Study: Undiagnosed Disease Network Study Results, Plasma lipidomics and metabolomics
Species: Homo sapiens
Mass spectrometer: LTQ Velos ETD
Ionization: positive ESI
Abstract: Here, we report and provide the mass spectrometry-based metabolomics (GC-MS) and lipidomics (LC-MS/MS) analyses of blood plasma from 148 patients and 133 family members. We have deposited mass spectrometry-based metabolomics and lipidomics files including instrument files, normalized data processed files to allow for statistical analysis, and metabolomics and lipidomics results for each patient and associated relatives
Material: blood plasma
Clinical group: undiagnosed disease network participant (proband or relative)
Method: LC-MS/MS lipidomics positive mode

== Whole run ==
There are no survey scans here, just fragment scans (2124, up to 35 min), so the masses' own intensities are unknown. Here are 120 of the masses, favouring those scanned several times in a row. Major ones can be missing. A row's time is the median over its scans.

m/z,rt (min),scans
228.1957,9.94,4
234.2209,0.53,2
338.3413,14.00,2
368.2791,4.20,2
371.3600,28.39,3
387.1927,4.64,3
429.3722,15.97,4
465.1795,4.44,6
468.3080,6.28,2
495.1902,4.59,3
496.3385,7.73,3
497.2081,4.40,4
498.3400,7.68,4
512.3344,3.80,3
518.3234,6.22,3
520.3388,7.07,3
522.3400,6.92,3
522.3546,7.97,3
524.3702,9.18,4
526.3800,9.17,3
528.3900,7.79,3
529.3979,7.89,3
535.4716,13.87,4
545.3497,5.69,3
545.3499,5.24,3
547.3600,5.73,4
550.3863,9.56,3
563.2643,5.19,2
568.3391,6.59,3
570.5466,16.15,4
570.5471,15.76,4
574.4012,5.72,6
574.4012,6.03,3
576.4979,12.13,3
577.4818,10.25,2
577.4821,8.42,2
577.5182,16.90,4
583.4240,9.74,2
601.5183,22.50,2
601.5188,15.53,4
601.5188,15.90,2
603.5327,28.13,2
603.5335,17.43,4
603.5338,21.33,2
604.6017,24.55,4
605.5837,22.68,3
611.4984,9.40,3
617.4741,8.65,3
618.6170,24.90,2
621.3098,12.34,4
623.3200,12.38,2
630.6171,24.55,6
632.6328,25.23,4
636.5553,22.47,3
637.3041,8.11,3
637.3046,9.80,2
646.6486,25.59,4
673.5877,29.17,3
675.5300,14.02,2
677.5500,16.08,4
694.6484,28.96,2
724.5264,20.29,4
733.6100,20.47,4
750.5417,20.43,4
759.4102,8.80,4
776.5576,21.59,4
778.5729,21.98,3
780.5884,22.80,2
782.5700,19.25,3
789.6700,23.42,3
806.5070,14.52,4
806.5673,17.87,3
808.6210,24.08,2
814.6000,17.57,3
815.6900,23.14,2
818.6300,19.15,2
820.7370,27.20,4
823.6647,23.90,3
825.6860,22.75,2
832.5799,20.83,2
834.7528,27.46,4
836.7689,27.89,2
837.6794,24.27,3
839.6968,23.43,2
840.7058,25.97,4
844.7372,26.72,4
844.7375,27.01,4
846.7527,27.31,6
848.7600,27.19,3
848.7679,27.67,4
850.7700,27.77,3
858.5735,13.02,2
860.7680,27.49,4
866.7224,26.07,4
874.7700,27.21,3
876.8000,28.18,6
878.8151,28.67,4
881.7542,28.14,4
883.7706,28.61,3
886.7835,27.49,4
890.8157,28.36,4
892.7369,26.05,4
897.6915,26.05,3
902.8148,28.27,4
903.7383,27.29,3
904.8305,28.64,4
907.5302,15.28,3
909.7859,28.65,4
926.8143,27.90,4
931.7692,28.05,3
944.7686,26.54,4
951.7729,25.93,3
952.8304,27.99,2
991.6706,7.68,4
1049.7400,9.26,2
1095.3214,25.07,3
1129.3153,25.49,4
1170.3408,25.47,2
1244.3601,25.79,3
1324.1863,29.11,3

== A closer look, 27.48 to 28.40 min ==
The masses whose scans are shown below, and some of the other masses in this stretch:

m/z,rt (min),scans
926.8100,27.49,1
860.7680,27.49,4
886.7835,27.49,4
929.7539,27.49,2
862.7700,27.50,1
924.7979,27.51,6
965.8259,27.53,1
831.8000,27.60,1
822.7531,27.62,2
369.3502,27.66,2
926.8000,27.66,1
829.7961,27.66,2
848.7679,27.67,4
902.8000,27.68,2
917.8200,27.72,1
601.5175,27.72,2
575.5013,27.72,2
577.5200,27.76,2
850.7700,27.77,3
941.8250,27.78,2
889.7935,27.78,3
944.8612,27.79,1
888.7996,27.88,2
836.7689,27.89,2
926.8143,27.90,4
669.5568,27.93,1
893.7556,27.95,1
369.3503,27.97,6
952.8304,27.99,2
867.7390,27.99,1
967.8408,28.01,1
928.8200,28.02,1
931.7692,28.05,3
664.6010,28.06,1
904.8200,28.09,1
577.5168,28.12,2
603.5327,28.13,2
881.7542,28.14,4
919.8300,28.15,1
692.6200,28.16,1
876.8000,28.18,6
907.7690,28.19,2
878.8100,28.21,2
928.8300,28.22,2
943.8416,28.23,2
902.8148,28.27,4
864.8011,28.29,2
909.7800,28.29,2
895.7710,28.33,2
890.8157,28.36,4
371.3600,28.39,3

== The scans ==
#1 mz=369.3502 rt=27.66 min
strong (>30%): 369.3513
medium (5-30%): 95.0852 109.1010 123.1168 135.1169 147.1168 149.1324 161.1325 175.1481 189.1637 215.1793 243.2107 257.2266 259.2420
Composition C27H45+; not identified further. Confidence 1.00. Class: Steroids and steroid derivatives.
Peaks: 369.3513 precursor; 259.2420 C19H31+; 257.2266 C19H29+; 243.2107 C18H27+; 215.1793 C16H23+; 189.1637 C14H21+; 175.1481 C13H19+; 161.1325 C12H17+; 149.1324 C11H17+; 147.1168 C11H15+; 135.1169 C10H15+; 123.1168 C9H15+; 109.1010 C8H13+; 95.0852 C7H11+

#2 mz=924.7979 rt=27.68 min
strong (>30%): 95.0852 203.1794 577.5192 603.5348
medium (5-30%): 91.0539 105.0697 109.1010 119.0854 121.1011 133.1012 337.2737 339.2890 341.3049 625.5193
triacylglycerol; TG 56:6; C59H102O6; [M+NH4]+.
Peaks: 625.5193 C41H69O4+; 603.5348 C39H71O4+; 577.5192 C37H69O4+; 341.3049 C21H41O3+; 339.2890 C21H39O3+; 337.2737 C21H37O3+; 203.1794 C15H23+; 133.1012 C10H13+; 121.1011 C9H13+; 119.0854 C9H11+; 109.1010 C8H13+; 105.0697 C8H9+; 95.0852 C7H11+; 91.0539 C7H7+

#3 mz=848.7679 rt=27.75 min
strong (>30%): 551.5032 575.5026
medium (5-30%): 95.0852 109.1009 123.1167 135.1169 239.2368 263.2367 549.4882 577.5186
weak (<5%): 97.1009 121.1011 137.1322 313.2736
[M+NH4]+ of TG 50:2, C53H98O6 (rule-based lipid annotation).
Peaks: 577.5186 C37H69O4+; 575.5026 C37H67O4+; 551.5032 C35H67O4+; 549.4882 C35H65O4+; 313.2736 C19H37O3+; 263.2367 C18H31O+; 239.2368 C16H31O+; 137.1322 C10H17+; 135.1169 C10H15+; 123.1167 C9H15+; 121.1011 C9H13+; 109.1009 C8H13+; 97.1009 C7H13+; 95.0852 C7H11+

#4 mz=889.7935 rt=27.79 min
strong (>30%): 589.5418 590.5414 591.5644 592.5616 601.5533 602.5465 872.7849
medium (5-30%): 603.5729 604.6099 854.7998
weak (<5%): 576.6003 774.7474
Tentative composition C55H105N2O6+. This ion alone may not settle the call.

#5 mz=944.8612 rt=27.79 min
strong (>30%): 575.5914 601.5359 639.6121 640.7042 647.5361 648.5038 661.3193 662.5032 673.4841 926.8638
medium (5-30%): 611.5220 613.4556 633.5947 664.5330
Tentative composition C60H114NO6+.

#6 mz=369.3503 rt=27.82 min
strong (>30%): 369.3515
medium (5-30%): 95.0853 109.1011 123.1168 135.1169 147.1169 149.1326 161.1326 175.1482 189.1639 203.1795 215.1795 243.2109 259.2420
Composition C27H45+; not identified further. Confidence 1.00. Class: Steroids and steroid derivatives.
Peaks: 369.3515 precursor; 259.2420 C19H31+; 243.2109 C18H27+; 215.1795 C16H23+; 203.1795 C15H23+; 189.1639 C14H21+; 175.1482 C13H19+; 161.1326 C12H17+; 149.1326 C11H17+; 147.1169 C11H15+; 135.1169 C10H15+; 123.1168 C9H15+; 109.1011 C8H13+; 95.0853 C7H11+

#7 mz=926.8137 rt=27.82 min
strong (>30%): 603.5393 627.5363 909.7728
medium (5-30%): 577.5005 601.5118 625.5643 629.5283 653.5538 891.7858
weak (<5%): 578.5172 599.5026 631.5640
[M+NH4]+ of TG 56:5, C59H104O6 (rule-based lipid annotation).
Peaks: 627.5363 C41H71O4+; 599.5026 C39H67O4+

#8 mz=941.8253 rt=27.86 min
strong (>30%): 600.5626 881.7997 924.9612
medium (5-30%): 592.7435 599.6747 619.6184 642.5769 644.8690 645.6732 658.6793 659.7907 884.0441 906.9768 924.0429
Composition C59H109N2O6+; not identified further. This ion alone may not settle the call.

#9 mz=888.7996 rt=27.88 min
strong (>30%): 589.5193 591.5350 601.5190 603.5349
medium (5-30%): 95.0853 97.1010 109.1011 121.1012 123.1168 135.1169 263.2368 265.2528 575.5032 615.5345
[M+NH4]+ of TG 53:3, C56H102O6 (rule-based lipid annotation).
Peaks: 615.5345 C40H71O4+; 603.5349 C39H71O4+; 601.5190 C39H69O4+; 591.5350 C38H71O4+; 589.5193 C38H69O4+; 575.5032 C37H67O4+; 265.2528 C18H33O+; 263.2368 C18H31O+; 135.1169 C10H15+; 123.1168 C9H15+; 121.1012 C9H13+; 109.1011 C8H13+; 97.1010 C7H13+; 95.0853 C7H11+

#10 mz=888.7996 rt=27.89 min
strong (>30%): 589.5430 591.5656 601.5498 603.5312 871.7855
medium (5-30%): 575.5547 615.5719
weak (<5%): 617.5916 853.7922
Tentative composition C56H106NO6+. This scan alone may not settle the call.

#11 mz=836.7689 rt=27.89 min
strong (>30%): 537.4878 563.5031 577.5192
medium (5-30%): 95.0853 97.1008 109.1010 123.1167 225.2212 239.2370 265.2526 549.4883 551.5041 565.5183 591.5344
Level 3: TG 49:1 | C52H98O6 | [M+NH4]+. Sum composition; the individual chains are not resolved.
Peaks: 591.5344 C38H71O4+; 577.5192 C37H69O4+; 565.5183 C36H69O4+; 563.5031 C36H67O4+; 551.5041 C35H67O4+; 549.4883 C35H65O4+; 537.4878 C34H65O4+; 265.2526 C18H33O+; 239.2370 C16H31O+; 225.2212 C15H29O+; 123.1167 C9H15+; 109.1010 C8H13+; 97.1008 C7H13+; 95.0853 C7H11+

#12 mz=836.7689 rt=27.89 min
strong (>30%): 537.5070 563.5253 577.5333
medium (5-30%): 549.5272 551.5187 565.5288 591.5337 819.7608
Composition C52H102NO6+; not identified further. This scan alone may not settle the call.

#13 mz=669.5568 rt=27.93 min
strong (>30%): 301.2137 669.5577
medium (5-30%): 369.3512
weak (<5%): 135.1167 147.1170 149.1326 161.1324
Tentatively the lipid CE 18:3 (C45H74O2, [M+Na]+). Confidence 0.55.
Peaks: 669.5577 precursor; 369.3512 C27H45+; 301.2137 C18H30NaO2+; 161.1324 C12H17+

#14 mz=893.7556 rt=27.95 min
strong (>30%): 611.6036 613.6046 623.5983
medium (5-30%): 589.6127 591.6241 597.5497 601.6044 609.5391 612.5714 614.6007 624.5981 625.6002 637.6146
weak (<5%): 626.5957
Elutes with scan 9, and the two masses fit one molecule, C56H102O6, as [M+NH4]+ there and [M+Na]+ here. The ion is then C56H102NaO6+.

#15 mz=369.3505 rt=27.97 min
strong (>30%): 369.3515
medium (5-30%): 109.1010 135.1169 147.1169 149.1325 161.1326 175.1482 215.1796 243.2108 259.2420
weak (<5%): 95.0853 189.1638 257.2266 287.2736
Composition C27H45+; not identified further. Confidence 1.00. Class: Steroids and steroid derivatives.
Peaks: 369.3515 precursor; 287.2736 C21H35+ (loss of C6H10); 259.2420 C19H31+; 257.2266 C19H29+; 243.2108 C18H27+; 215.1796 C16H23+; 189.1638 C14H21+; 175.1482 C13H19+; 161.1326 C12H17+; 149.1325 C11H17+; 147.1169 C11H15+; 135.1169 C10H15+; 109.1010 C8H13+; 95.0853 C7H11+

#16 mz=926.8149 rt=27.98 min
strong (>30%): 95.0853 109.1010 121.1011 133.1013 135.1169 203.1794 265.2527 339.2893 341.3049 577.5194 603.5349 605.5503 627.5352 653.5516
[M+NH4]+ of TG 56:5, C59H104O6 (rule-based lipid annotation).
Peaks: 653.5516 C43H73O4+; 627.5352 C41H71O4+; 605.5503 C39H73O4+; 603.5349 C39H71O4+; 577.5194 C37H69O4+; 341.3049 C21H41O3+; 339.2893 C21H39O3+; 265.2527 C18H33O+; 203.1794 C15H23+; 135.1169 C10H15+; 133.1013 C10H13+; 121.1011 C9H13+; 109.1010 C8H13+; 95.0853 C7H11+

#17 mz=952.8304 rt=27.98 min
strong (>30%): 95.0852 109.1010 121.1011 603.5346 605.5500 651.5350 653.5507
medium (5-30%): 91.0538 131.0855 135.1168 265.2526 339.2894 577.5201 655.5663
triacylglycerol; TG 58:6; C61H106O6; [M+NH4]+.
Peaks: 655.5663 C43H75O4+; 653.5507 C43H73O4+; 651.5350 C43H71O4+; 605.5500 C39H73O4+; 603.5346 C39H71O4+; 577.5201 C37H69O4+; 339.2894 C21H39O3+; 265.2526 C18H33O+; 135.1168 C10H15+; 131.0855 C10H11+; 121.1011 C9H13+; 109.1010 C8H13+; 95.0852 C7H11+; 91.0538 C7H7+

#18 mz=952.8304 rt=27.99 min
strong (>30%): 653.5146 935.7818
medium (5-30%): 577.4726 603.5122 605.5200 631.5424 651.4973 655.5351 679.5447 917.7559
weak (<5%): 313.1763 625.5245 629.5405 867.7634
Tentative composition C61H110NO6+. Much of the strong signal is not assigned to this ion.

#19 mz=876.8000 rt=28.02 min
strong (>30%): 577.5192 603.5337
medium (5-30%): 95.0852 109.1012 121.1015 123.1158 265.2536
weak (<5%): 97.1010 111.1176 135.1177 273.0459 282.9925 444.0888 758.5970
triacylglycerol; TG 52:2; C55H102O6; [M+NH4]+.
Peaks: 603.5337 C39H71O4+; 577.5192 C37H69O4+; 265.2536 C18H33O+; 135.1177 C10H15+; 123.1158 C9H15+; 121.1015 C9H13+; 111.1176 C8H15+; 109.1012 C8H13+; 97.1010 C7H13+; 95.0852 C7H11+

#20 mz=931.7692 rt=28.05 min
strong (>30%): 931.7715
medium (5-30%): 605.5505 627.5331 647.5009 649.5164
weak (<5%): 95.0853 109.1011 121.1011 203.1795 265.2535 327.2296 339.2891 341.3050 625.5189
Ion C59H104NaO6+, likely [M+Na]+ of C59H104O6; structure open. Confidence 0.99. Class: Glycerolipids.
Peaks: 931.7715 precursor; 647.5009 C41H68NaO4+; 605.5505 C39H73O4+; 341.3050 C21H41O3+; 339.2891 C21H39O3+; 327.2296 C20H32NaO2+; 265.2535 C18H33O+; 203.1795 C15H23+; 121.1011 C9H13+; 109.1011 C8H13+; 95.0853 C7H11+

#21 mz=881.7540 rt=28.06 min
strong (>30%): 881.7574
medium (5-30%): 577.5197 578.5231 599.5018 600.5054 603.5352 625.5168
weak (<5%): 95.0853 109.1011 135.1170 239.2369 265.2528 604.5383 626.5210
Elutes with scan 19, and the two masses fit one molecule, C55H102O6, as [M+NH4]+ there and [M+Na]+ here. That would make the ion C55H102NaO6+.
Peaks: 881.7574 precursor; 625.5168 C39H70NaO4+; 603.5352 C39H71O4+; 577.5197 C37H69O4+; 265.2528 C18H33O+; 239.2369 C16H31O+; 135.1170 C10H15+; 109.1011 C8H13+; 95.0853 C7H11+

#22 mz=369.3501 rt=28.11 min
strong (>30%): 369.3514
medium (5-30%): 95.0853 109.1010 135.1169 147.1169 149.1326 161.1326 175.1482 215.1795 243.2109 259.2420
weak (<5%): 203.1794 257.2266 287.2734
Composition C27H45+; not identified further. Confidence 1.00. Class: Steroids and steroid derivatives.
Peaks: 369.3514 precursor; 287.2734 C21H35+ (loss of C6H10); 259.2420 C19H31+; 257.2266 C19H29+; 243.2109 C18H27+; 215.1795 C16H23+; 203.1794 C15H23+; 175.1482 C13H19+; 161.1326 C12H17+; 149.1326 C11H17+; 147.1169 C11H15+; 135.1169 C10H15+; 109.1010 C8H13+; 95.0853 C7H11+

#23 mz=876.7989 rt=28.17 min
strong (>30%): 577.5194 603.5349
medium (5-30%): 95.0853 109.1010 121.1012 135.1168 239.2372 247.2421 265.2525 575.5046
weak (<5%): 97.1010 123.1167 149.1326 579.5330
Level 3: TG 52:2 | C55H102O6 | [M+NH4]+. Sum composition; the individual chains are not resolved.
Peaks: 603.5349 C39H71O4+; 579.5330 C37H71O4+; 577.5194 C37H69O4+; 575.5046 C37H67O4+; 265.2525 C18H33O+; 247.2421 C18H31+; 239.2372 C16H31O+; 135.1168 C10H15+; 123.1167 C9H15+; 121.1012 C9H13+; 109.1010 C8H13+; 97.1010 C7H13+; 95.0853 C7H11+

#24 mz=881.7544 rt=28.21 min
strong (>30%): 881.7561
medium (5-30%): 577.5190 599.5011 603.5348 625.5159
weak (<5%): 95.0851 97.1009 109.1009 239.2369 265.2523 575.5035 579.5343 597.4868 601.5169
Appears at about the same time as scan 19, and the two masses fit one molecule, C55H102O6, as [M+NH4]+ there and [M+Na]+ here. So this ion is probably C55H102NaO6+.
Peaks: 881.7561 precursor; 625.5159 C39H70NaO4+; 603.5348 C39H71O4+; 597.4868 C37H66NaO4+; 577.5190 C37H69O4+; 575.5035 C37H67O4+; 265.2523 C18H33O+; 239.2369 C16H31O+; 109.1009 C8H13+; 95.0851 C7H11+

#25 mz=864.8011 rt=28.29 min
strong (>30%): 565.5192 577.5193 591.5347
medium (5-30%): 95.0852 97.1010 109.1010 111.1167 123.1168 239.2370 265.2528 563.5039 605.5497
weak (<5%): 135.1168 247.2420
Lipid: TG 51:1 (C54H102O6, [M+NH4]+).
Peaks: 605.5497 C39H73O4+; 591.5347 C38H71O4+; 577.5193 C37H69O4+; 565.5192 C36H69O4+; 563.5039 C36H67O4+; 265.2528 C18H33O+; 247.2420 C18H31+; 239.2370 C16H31O+; 135.1168 C10H15+; 123.1168 C9H15+; 111.1167 C8H15+; 109.1010 C8H13+; 97.1010 C7H13+; 95.0852 C7H11+

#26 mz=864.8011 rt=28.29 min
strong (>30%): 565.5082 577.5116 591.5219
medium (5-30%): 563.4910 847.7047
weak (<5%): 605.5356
Composition C54H106NO6+; not identified further. Confidence 1.00. Class: Glycerolipids.
Peaks: 591.5219 C37H69NO4+•

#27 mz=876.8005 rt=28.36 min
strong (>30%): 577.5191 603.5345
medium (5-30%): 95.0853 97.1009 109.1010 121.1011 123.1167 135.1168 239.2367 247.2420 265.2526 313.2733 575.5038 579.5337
Level 3: TG 52:2 | C55H102O6 | [M+NH4]+. Sum composition; the individual chains are not resolved.
Peaks: 603.5345 C39H71O4+; 579.5337 C37H71O4+; 577.5191 C37H69O4+; 575.5038 C37H67O4+; 313.2733 C19H37O3+; 265.2526 C18H33O+; 247.2420 C18H31+; 239.2367 C16H31O+; 135.1168 C10H15+; 123.1167 C9H15+; 121.1011 C9H13+; 109.1010 C8H13+; 97.1009 C7H13+; 95.0853 C7H11+

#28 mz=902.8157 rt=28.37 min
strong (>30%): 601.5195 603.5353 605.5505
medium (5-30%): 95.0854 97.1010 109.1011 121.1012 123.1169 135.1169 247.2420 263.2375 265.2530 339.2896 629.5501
Level 3: TG 54:3 | C57H104O6 | [M+NH4]+.
Peaks: 629.5501 C41H73O4+; 605.5505 C39H73O4+; 603.5353 C39H71O4+; 601.5195 C39H69O4+; 339.2896 C21H39O3+; 265.2530 C18H33O+; 263.2375 C18H31O+; 247.2420 C18H31+; 135.1169 C10H15+; 123.1169 C9H15+; 121.1012 C9H13+; 109.1011 C8H13+; 97.1010 C7H13+; 95.0854 C7H11+

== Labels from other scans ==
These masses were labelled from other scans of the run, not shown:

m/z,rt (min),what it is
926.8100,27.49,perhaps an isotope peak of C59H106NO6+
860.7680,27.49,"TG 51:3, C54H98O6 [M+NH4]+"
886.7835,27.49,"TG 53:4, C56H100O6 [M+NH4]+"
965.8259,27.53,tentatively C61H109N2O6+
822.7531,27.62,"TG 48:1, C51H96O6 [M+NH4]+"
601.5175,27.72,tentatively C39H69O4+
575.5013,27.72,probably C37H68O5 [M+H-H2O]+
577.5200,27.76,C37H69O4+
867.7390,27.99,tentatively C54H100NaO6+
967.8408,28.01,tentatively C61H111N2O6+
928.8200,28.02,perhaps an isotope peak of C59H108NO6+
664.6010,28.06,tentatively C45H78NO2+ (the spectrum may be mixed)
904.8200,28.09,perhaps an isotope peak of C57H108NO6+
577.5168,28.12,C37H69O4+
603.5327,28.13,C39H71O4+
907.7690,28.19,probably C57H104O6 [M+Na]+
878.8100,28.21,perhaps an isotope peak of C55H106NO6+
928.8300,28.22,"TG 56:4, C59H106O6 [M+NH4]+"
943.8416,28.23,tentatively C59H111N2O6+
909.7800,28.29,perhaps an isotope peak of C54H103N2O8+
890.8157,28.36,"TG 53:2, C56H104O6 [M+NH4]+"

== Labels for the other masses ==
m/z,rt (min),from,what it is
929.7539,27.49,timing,probably [M+Na]+ of the molecule that gives 924.7979 (TG 56:6)
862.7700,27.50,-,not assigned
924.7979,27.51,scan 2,"TG 56:6, C59H102O6 [M+NH4]+"
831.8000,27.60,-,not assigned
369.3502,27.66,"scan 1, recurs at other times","C27H45+ (perhaps background, or a peak's tail)"
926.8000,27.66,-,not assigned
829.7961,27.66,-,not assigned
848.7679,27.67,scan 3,"TG 50:2, C53H98O6 [M+NH4]+"
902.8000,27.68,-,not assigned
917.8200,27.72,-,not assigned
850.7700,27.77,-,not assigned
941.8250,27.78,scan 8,probably C59H109N2O6+
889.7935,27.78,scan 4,tentatively C55H105N2O6+
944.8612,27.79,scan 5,tentatively C60H114NO6+
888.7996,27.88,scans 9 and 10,"TG 53:3, C56H102O6 [M+NH4]+"
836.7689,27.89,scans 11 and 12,"TG 49:1, C52H98O6 [M+NH4]+"
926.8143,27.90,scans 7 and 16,"TG 56:5, C59H104O6 [M+NH4]+"
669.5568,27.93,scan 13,"tentatively CE 18:3, C45H74O2 [M+Na]+"
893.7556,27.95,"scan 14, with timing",probably [M+Na]+ of the molecule that gives 888.7996 (TG 53:3)
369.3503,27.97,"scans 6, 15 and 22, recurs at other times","C27H45+ (perhaps background, or a peak's tail)"
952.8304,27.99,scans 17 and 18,"TG 58:6, C61H106O6 [M+NH4]+"
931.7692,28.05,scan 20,probably C59H104O6 [M+Na]+
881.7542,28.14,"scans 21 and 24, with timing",probably [M+Na]+ of the molecule that gives 876.8000 (TG 52:2)
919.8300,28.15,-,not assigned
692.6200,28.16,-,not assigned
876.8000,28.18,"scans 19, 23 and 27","TG 52:2, C55H102O6 [M+NH4]+"
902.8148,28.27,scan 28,"TG 54:3, C57H104O6 [M+NH4]+"
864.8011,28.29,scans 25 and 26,"TG 51:1, C54H102O6 [M+NH4]+"
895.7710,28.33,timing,probably [M+Na]+ of the molecule that gives 890.8157 (TG 53:2)
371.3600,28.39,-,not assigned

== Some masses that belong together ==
- At 27.51 min, 2 masses probably come from one molecule, TG 56:6 (C59H102O6): 924.7979 [M+NH4]+ and 929.7539 [M+Na]+.
- At 27.88 min, 2 masses probably come from one molecule, TG 53:3 (C56H102O6): 888.7996 [M+NH4]+ and 893.7556 [M+Na]+.
- At 28.18 min, 2 masses probably come from one molecule, TG 52:2 (C55H102O6): 876.8000 [M+NH4]+ and 881.7542 [M+Na]+.
- At 28.36 min, 2 masses probably come from one molecule, TG 53:2 (C56H104O6): 890.8157 [M+NH4]+ and 895.7710 [M+Na]+.